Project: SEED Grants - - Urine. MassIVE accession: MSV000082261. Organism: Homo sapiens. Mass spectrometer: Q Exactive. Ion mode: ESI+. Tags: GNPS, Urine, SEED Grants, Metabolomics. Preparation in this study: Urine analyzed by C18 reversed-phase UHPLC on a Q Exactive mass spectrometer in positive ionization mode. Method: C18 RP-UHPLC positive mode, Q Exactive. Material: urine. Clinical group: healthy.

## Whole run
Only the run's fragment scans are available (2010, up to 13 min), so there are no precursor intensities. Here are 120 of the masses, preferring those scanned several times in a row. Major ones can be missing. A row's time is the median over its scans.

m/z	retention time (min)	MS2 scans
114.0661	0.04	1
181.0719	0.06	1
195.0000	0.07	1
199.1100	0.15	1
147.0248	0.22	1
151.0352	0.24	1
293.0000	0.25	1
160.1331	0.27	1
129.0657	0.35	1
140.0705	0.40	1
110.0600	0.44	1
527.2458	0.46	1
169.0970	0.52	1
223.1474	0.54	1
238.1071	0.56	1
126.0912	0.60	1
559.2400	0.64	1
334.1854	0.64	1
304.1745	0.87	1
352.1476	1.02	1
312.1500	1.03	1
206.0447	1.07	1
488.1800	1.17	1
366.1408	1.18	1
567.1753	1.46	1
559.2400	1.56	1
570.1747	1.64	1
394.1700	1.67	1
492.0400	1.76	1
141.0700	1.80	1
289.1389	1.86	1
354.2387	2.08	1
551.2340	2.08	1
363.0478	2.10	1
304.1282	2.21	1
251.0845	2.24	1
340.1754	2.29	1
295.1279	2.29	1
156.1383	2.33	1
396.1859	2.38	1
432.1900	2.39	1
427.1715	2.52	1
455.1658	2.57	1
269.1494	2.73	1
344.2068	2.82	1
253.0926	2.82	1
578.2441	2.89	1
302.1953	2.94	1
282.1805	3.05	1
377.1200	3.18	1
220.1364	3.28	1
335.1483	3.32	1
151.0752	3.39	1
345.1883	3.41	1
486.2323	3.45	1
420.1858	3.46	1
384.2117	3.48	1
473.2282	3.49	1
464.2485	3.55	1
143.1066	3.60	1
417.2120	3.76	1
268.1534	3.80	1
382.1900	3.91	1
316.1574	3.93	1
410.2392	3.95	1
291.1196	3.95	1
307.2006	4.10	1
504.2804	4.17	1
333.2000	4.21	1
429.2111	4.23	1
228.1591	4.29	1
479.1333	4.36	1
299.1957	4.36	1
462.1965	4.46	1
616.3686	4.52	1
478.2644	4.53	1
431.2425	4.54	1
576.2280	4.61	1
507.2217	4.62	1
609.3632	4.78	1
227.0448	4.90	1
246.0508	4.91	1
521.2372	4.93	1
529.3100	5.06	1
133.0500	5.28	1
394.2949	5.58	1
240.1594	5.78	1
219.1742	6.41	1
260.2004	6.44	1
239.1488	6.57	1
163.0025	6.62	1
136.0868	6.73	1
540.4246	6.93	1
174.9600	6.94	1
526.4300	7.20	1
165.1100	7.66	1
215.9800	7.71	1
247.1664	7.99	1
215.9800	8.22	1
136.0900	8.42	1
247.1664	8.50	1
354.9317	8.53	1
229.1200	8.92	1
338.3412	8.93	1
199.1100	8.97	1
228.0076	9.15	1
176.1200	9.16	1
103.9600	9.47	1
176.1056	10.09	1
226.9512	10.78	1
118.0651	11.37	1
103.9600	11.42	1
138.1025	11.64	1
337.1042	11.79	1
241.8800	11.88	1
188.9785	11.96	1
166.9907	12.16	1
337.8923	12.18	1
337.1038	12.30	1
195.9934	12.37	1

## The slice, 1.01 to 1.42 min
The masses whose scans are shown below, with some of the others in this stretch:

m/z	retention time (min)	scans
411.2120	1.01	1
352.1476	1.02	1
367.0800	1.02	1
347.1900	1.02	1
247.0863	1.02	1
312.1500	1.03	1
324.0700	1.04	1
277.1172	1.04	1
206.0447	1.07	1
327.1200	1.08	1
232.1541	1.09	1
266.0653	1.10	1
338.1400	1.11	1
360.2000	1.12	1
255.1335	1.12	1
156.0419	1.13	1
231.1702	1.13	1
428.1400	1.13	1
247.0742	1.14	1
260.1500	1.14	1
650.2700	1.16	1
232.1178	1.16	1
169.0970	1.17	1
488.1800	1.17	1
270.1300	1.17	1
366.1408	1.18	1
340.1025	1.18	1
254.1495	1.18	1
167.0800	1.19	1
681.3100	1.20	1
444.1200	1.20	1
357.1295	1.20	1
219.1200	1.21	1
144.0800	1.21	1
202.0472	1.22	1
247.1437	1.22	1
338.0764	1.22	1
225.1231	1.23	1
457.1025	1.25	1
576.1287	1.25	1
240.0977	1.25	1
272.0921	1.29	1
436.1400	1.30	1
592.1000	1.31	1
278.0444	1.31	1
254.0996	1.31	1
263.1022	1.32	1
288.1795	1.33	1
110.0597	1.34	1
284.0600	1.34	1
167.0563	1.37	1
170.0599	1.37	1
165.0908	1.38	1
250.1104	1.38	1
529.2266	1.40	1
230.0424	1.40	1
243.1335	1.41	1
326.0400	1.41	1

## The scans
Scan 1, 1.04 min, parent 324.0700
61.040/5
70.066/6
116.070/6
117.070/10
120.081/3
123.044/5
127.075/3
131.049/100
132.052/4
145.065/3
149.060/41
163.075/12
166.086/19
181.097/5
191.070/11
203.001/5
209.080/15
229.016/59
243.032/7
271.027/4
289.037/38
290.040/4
Small ions: 123.044 C7H7O2+, 117.070 C9H9+, 116.070 C5H10NO2+, 70.066 C4H8N+.

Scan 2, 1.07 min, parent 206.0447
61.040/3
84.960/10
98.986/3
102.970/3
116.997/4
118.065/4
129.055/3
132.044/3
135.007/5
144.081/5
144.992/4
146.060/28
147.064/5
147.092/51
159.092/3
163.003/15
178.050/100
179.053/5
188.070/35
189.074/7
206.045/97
C10H8NO4+; most likely C10H7NO4 as [M+H]+. No structure assigned.
Ranked candidates for C10H7NO4 [M+H]+: xanthurenic acid, O=C(O)c1cc(O)c2cccc(O)c2n1 (0.22); 6-hydroxykynurenic acid, O=C(O)c1cc(=O)c2cc(O)ccc2[nH]1 (0.04); not listed (0.74)

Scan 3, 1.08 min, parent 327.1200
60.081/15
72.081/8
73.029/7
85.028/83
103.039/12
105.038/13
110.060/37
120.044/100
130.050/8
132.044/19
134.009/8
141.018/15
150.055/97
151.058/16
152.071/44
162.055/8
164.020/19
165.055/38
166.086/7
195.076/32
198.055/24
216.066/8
Fragment formulas: 150.055 C8H8NO2+, 120.044 C7H6NO+. C14H19N2O7+; most likely C14H18N2O7 as [M+H]+. No structure assigned.

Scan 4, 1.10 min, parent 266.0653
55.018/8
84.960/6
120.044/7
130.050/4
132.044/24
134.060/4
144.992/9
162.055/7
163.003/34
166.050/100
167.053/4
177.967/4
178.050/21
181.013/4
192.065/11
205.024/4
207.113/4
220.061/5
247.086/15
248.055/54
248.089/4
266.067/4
Assigned ions: 248.055 C12H10NO5+, 192.065 C10H10NO3+, 178.050 C9H8NO3+, 166.050 C8H8NO3+, 132.044 C8H6NO+, 55.018 C3H3O+. C12H12NO6+; most likely C12H11NO6 as [M+H]+. No structure assigned.

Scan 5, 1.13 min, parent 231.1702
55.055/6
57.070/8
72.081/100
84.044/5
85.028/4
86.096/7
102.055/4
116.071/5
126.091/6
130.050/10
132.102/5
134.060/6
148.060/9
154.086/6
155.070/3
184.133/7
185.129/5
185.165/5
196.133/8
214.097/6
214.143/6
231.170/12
Peaks explained: 196.133 C11H18NO2+, 130.050 C5H8NO3+, 72.081 C4H10N+. C11H23N2O3+; most likely C11H22N2O3 as [M+H]+. No structure assigned. Class: Carboxylic acids and derivatives.
Ranked candidates for C11H22N2O3 [M+H]+: ValylIsoleucine, CCC(C)C(NC(=O)C(N)C(C)C)C(=O)O (0.07); Valylleucine, CC(C)CC(NC(=O)C(N)C(C)C)C(=O)O (0.06); not listed (0.87)

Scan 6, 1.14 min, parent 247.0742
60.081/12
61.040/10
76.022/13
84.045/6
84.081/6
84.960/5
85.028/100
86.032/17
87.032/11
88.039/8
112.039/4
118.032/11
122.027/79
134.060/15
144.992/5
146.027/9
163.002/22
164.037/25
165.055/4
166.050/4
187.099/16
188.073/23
Fragment formulas: 164.037 C5H10NO3S+, 122.027 C3H8NO2S+, 85.028 C4H5O2+. Formula C9H14N2O4S ([M+H]+), rings plus double bonds: 4. No structure assigned.

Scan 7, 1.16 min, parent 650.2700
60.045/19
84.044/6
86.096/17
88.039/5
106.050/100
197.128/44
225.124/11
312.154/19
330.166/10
Small ions: 106.050 C3H8NO3+, 88.039 C3H6NO2+, 86.096 C5H12N+, 84.044 C4H6NO+, 60.045 C2H6NO+.

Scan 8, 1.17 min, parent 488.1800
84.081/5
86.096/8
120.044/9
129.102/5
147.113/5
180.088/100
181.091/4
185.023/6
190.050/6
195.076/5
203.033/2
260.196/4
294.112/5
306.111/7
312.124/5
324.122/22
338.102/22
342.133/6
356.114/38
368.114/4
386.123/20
Small ions: 86.096 C5H12N+, 84.081 C5H10N+.

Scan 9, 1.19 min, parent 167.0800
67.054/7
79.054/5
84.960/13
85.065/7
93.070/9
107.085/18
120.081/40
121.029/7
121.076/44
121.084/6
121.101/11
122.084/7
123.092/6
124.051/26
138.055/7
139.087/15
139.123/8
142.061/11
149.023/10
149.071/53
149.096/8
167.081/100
Peaks explained: 149.071 C8H9N2O+, 139.087 C7H11N2O+, 121.076 C7H9N2+, 93.070 C7H9+. C8H11N2O2+; most likely C8H10N2O2 as [M+H]+. No structure assigned.

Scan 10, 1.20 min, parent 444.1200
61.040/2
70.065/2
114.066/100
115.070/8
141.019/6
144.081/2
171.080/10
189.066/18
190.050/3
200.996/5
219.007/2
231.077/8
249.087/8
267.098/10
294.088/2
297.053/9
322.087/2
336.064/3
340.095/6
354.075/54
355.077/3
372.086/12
Small ions: 141.019 C6H5O4+, 114.066 C4H8N3O+.

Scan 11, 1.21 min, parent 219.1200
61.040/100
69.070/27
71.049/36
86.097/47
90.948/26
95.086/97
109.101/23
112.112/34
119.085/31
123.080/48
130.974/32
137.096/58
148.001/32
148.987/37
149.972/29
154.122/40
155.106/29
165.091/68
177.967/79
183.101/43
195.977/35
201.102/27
Small ions: 119.085 C9H11+, 112.112 C7H14N+, 95.086 C7H11+, 86.097 C5H12N+, 69.070 C5H9+.

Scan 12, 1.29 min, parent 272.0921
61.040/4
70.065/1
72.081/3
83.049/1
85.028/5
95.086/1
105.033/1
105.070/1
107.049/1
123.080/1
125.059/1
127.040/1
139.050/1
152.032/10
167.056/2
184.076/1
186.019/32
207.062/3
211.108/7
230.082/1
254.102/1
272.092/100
Fragments: 186.019 C5H9NNaO3S+, 152.032 C5H7NNaO3+, 85.028 C4H5O2+, 72.081 C4H10N+. C10H19NNaO4S+; most likely C10H19NO4S as [M+Na]+. No structure assigned. Class: Carboxylic acids and derivatives.
Ranked candidates for C10H19NO4S [M+Na]+: N-acetylfelinine*, CC(=O)NC(CSC(C)(C)CCO)C(=O)O (0.38); not listed (0.62)

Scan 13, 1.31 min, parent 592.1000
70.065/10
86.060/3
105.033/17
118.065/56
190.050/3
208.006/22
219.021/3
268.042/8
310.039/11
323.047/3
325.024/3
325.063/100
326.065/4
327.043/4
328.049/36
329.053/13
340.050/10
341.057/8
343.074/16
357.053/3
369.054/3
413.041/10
Small ions: 118.065 C8H8N+, 70.065 C4H8N+.

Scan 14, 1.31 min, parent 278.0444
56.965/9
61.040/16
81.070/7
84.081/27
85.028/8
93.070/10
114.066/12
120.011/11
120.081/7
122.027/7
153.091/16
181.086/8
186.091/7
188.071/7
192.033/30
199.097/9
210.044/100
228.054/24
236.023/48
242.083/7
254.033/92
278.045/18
Small ions: 93.070 C7H9+, 85.028 C4H5O2+, 84.081 C5H10N+, 81.070 C6H9+.

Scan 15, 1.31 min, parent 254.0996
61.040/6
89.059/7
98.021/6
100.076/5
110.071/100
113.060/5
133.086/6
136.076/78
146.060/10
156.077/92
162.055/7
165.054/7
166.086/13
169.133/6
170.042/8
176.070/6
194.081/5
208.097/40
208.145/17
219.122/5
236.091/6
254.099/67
Tentative composition C10H17NNaO5+. Another ion of the same compound would help confirm this.

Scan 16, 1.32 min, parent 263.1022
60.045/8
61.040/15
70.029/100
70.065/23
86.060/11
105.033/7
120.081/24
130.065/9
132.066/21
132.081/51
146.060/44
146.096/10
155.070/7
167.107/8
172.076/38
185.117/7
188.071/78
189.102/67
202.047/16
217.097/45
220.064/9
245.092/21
Precursor loses H2O to 245.092, CH2O2 to 217.097, C2H2O3 to 189.102, C2H5NO2 to 188.071. C13H15N2O4+; most likely C13H14N2O4 as [M+H]+. No structure assigned. Class: Carboxylic acids and derivatives. A better scan would help confirm this.
Ranked candidates for C13H14N2O4 [M+H]+: O=C(O)CC1NC(=O)C(Cc2ccccc2)NC1=O (0.21); 2-(3-amino-2,5-dioxopyrrolidin-1-yl)-3-phenylpropanoic acid, NC1CC(=O)N(C(Cc2ccccc2)C(=O)O)C1=O (0.04); 6-amino-3-benzyl-1,4-oxazocane-2,5,8-trione, NC1CC(=O)OC(=O)C(Cc2ccccc2)NC1=O (0.04); 5-benzyl-1-methyl-3,6-dioxopiperazine-2-carboxylic acid, CN1C(=O)C(Cc2ccccc2)NC(=O)C1C(=O)O (0.03); not listed (0.68)

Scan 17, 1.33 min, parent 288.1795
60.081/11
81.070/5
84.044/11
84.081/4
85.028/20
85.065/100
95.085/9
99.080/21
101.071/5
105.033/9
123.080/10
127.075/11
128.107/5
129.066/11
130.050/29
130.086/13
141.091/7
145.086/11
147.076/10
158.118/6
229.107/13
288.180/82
Precursor loses C3H9N to 229.107. Fragment formulas: 229.107 C11H17O5+, 130.086 C6H12NO2+, 130.050 C5H8NO3+, 99.080 C6H11O+, 85.065 C5H9O+, 85.028 C4H5O2+. C14H26NO5+; most likely C14H25NO5 as [M+H]+. No structure assigned.
Ranked candidates for C14H25NO5 [M+H]+: C[N+](C)(C)CC(CC(=O)[O-])OC(=O)CC1CCCCO1 (in silico) (0.09); not listed (0.91)

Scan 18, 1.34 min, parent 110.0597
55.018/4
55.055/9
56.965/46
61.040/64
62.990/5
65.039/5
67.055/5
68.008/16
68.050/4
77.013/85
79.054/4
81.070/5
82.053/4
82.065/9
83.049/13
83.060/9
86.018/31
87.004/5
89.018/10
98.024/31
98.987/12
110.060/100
Precursor loses HCN to 83.049, CO to 82.065. Assigned ions: 83.049 C5H7O+, 82.065 C5H8N+, 67.055 C5H7+, 55.055 C4H7+. Tentative composition C6H8NO+. Some main peaks are unassigned, so the spectrum may be mixed.

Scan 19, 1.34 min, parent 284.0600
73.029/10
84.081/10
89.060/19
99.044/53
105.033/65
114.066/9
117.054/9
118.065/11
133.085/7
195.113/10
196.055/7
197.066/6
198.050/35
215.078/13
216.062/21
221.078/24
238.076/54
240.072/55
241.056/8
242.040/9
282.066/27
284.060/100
Precursor loses HNCO to 241.056. Small ions: 118.065 C8H8N+, 99.044 C5H7O2+, 89.060 C4H9O2+, 84.081 C5H10N+, 73.029 C3H5O2+.

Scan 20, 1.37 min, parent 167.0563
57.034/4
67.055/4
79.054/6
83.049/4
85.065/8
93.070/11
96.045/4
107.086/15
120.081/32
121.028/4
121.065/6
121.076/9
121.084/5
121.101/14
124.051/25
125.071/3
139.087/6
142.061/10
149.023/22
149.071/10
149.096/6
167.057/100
Precursor loses HNCO to 124.051. Assigned product ions: 124.051 C5H6N3O+, 96.045 C5H6NO+, 57.034 C3H5O+. C6H7N4O2+; most likely C6H6N4O2 as [M+H]+. No structure assigned.

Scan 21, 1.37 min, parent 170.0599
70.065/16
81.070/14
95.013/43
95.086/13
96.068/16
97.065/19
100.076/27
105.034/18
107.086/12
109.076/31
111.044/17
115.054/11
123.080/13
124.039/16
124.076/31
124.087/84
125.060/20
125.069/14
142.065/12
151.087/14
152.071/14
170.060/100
Precursor loses CO to 142.065. Tentative composition C11H8NO+. Some main peaks are unassigned, so the spectrum may be mixed.

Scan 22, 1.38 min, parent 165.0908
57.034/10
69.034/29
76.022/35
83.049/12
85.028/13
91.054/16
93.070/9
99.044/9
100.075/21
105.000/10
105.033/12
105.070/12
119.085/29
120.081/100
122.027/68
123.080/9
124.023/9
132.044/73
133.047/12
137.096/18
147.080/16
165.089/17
Precursor loses H2O to 147.080, CO to 137.096, CH2O2 to 119.085, C2H4O2 to 105.070. Small ions: 120.081 C8H10N+, 119.085 C9H11+, 91.054 C7H7+, 85.028 C4H5O2+, 69.034 C4H5O+.

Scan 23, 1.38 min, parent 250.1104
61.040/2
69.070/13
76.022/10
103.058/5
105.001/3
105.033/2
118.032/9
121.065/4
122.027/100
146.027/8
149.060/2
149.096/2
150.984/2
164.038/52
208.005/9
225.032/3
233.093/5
Fragments: 164.038 C5H10NO3S+, 122.027 C3H8NO2S+, 69.070 C5H9+. C10H20NO4S+; most likely C10H19NO4S as [M+H]+. No structure assigned. Class: Carboxylic acids and derivatives.
Ranked candidates for C10H19NO4S [M+H]+: N-acetylfelinine*, CC(=O)NC(CSC(C)(C)CCO)C(=O)O (0.18); not listed (0.82)

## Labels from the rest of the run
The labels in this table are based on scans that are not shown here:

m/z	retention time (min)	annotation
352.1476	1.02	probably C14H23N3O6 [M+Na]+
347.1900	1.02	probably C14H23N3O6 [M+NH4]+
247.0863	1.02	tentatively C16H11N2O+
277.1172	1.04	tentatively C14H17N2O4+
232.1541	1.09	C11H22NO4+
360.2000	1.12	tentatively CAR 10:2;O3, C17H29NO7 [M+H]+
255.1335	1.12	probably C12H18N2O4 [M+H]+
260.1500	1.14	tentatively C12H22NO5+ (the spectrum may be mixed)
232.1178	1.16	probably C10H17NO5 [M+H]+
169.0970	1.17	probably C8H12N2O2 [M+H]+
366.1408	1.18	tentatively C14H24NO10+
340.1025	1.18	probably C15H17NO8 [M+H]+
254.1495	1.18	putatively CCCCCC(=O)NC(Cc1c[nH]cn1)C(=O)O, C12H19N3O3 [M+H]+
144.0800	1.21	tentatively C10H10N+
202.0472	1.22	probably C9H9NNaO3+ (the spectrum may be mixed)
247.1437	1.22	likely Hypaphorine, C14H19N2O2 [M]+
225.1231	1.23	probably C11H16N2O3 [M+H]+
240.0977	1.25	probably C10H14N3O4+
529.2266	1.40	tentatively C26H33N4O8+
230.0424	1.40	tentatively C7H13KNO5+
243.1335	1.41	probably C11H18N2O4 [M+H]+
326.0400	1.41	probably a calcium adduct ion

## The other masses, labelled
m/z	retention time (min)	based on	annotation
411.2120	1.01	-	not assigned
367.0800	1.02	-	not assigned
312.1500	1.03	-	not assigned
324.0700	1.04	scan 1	not assigned
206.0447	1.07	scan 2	probably C10H7NO4 [M+H]+
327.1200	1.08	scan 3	probably C14H18N2O7 [M+H]+
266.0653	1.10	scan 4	probably C12H11NO6 [M+H]+
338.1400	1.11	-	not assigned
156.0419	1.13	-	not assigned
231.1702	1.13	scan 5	probably C11H22N2O3 [M+H]+
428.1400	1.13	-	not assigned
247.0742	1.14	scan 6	probably C9H14N2O4S [M+H]+
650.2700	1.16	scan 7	not assigned
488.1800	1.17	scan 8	not assigned
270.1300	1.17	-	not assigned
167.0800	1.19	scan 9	probably C8H10N2O2 [M+H]+
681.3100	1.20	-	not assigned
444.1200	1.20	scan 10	not assigned
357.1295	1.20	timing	probably [M+NH4]+ of the molecule that gives 340.1025 (C15H17NO8)
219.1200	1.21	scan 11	not assigned
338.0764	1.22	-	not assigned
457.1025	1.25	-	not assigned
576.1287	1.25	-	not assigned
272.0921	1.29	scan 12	probably C10H19NO4S [M+Na]+
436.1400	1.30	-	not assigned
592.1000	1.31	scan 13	not assigned
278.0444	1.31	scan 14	not assigned
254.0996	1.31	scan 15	tentatively C10H17NNaO5+
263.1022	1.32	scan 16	probably C13H14N2O4 [M+H]+
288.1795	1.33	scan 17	probably C14H25NO5 [M+H]+
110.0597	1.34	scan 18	tentatively C6H8NO+ (the spectrum may be mixed)
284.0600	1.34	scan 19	not assigned
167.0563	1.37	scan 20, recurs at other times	probably C6H6N4O2 [M+H]+ (perhaps background, or a peak's tail)
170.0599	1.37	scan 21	tentatively C11H8NO+ (the spectrum may be mixed)
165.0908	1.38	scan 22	not assigned
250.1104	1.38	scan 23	probably C10H19NO4S [M+H]+

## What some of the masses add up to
- At 1.18 min, 2 masses probably come from one molecule, C15H17NO8: 340.1025 [M+H]+ and 357.1295 [M+NH4]+.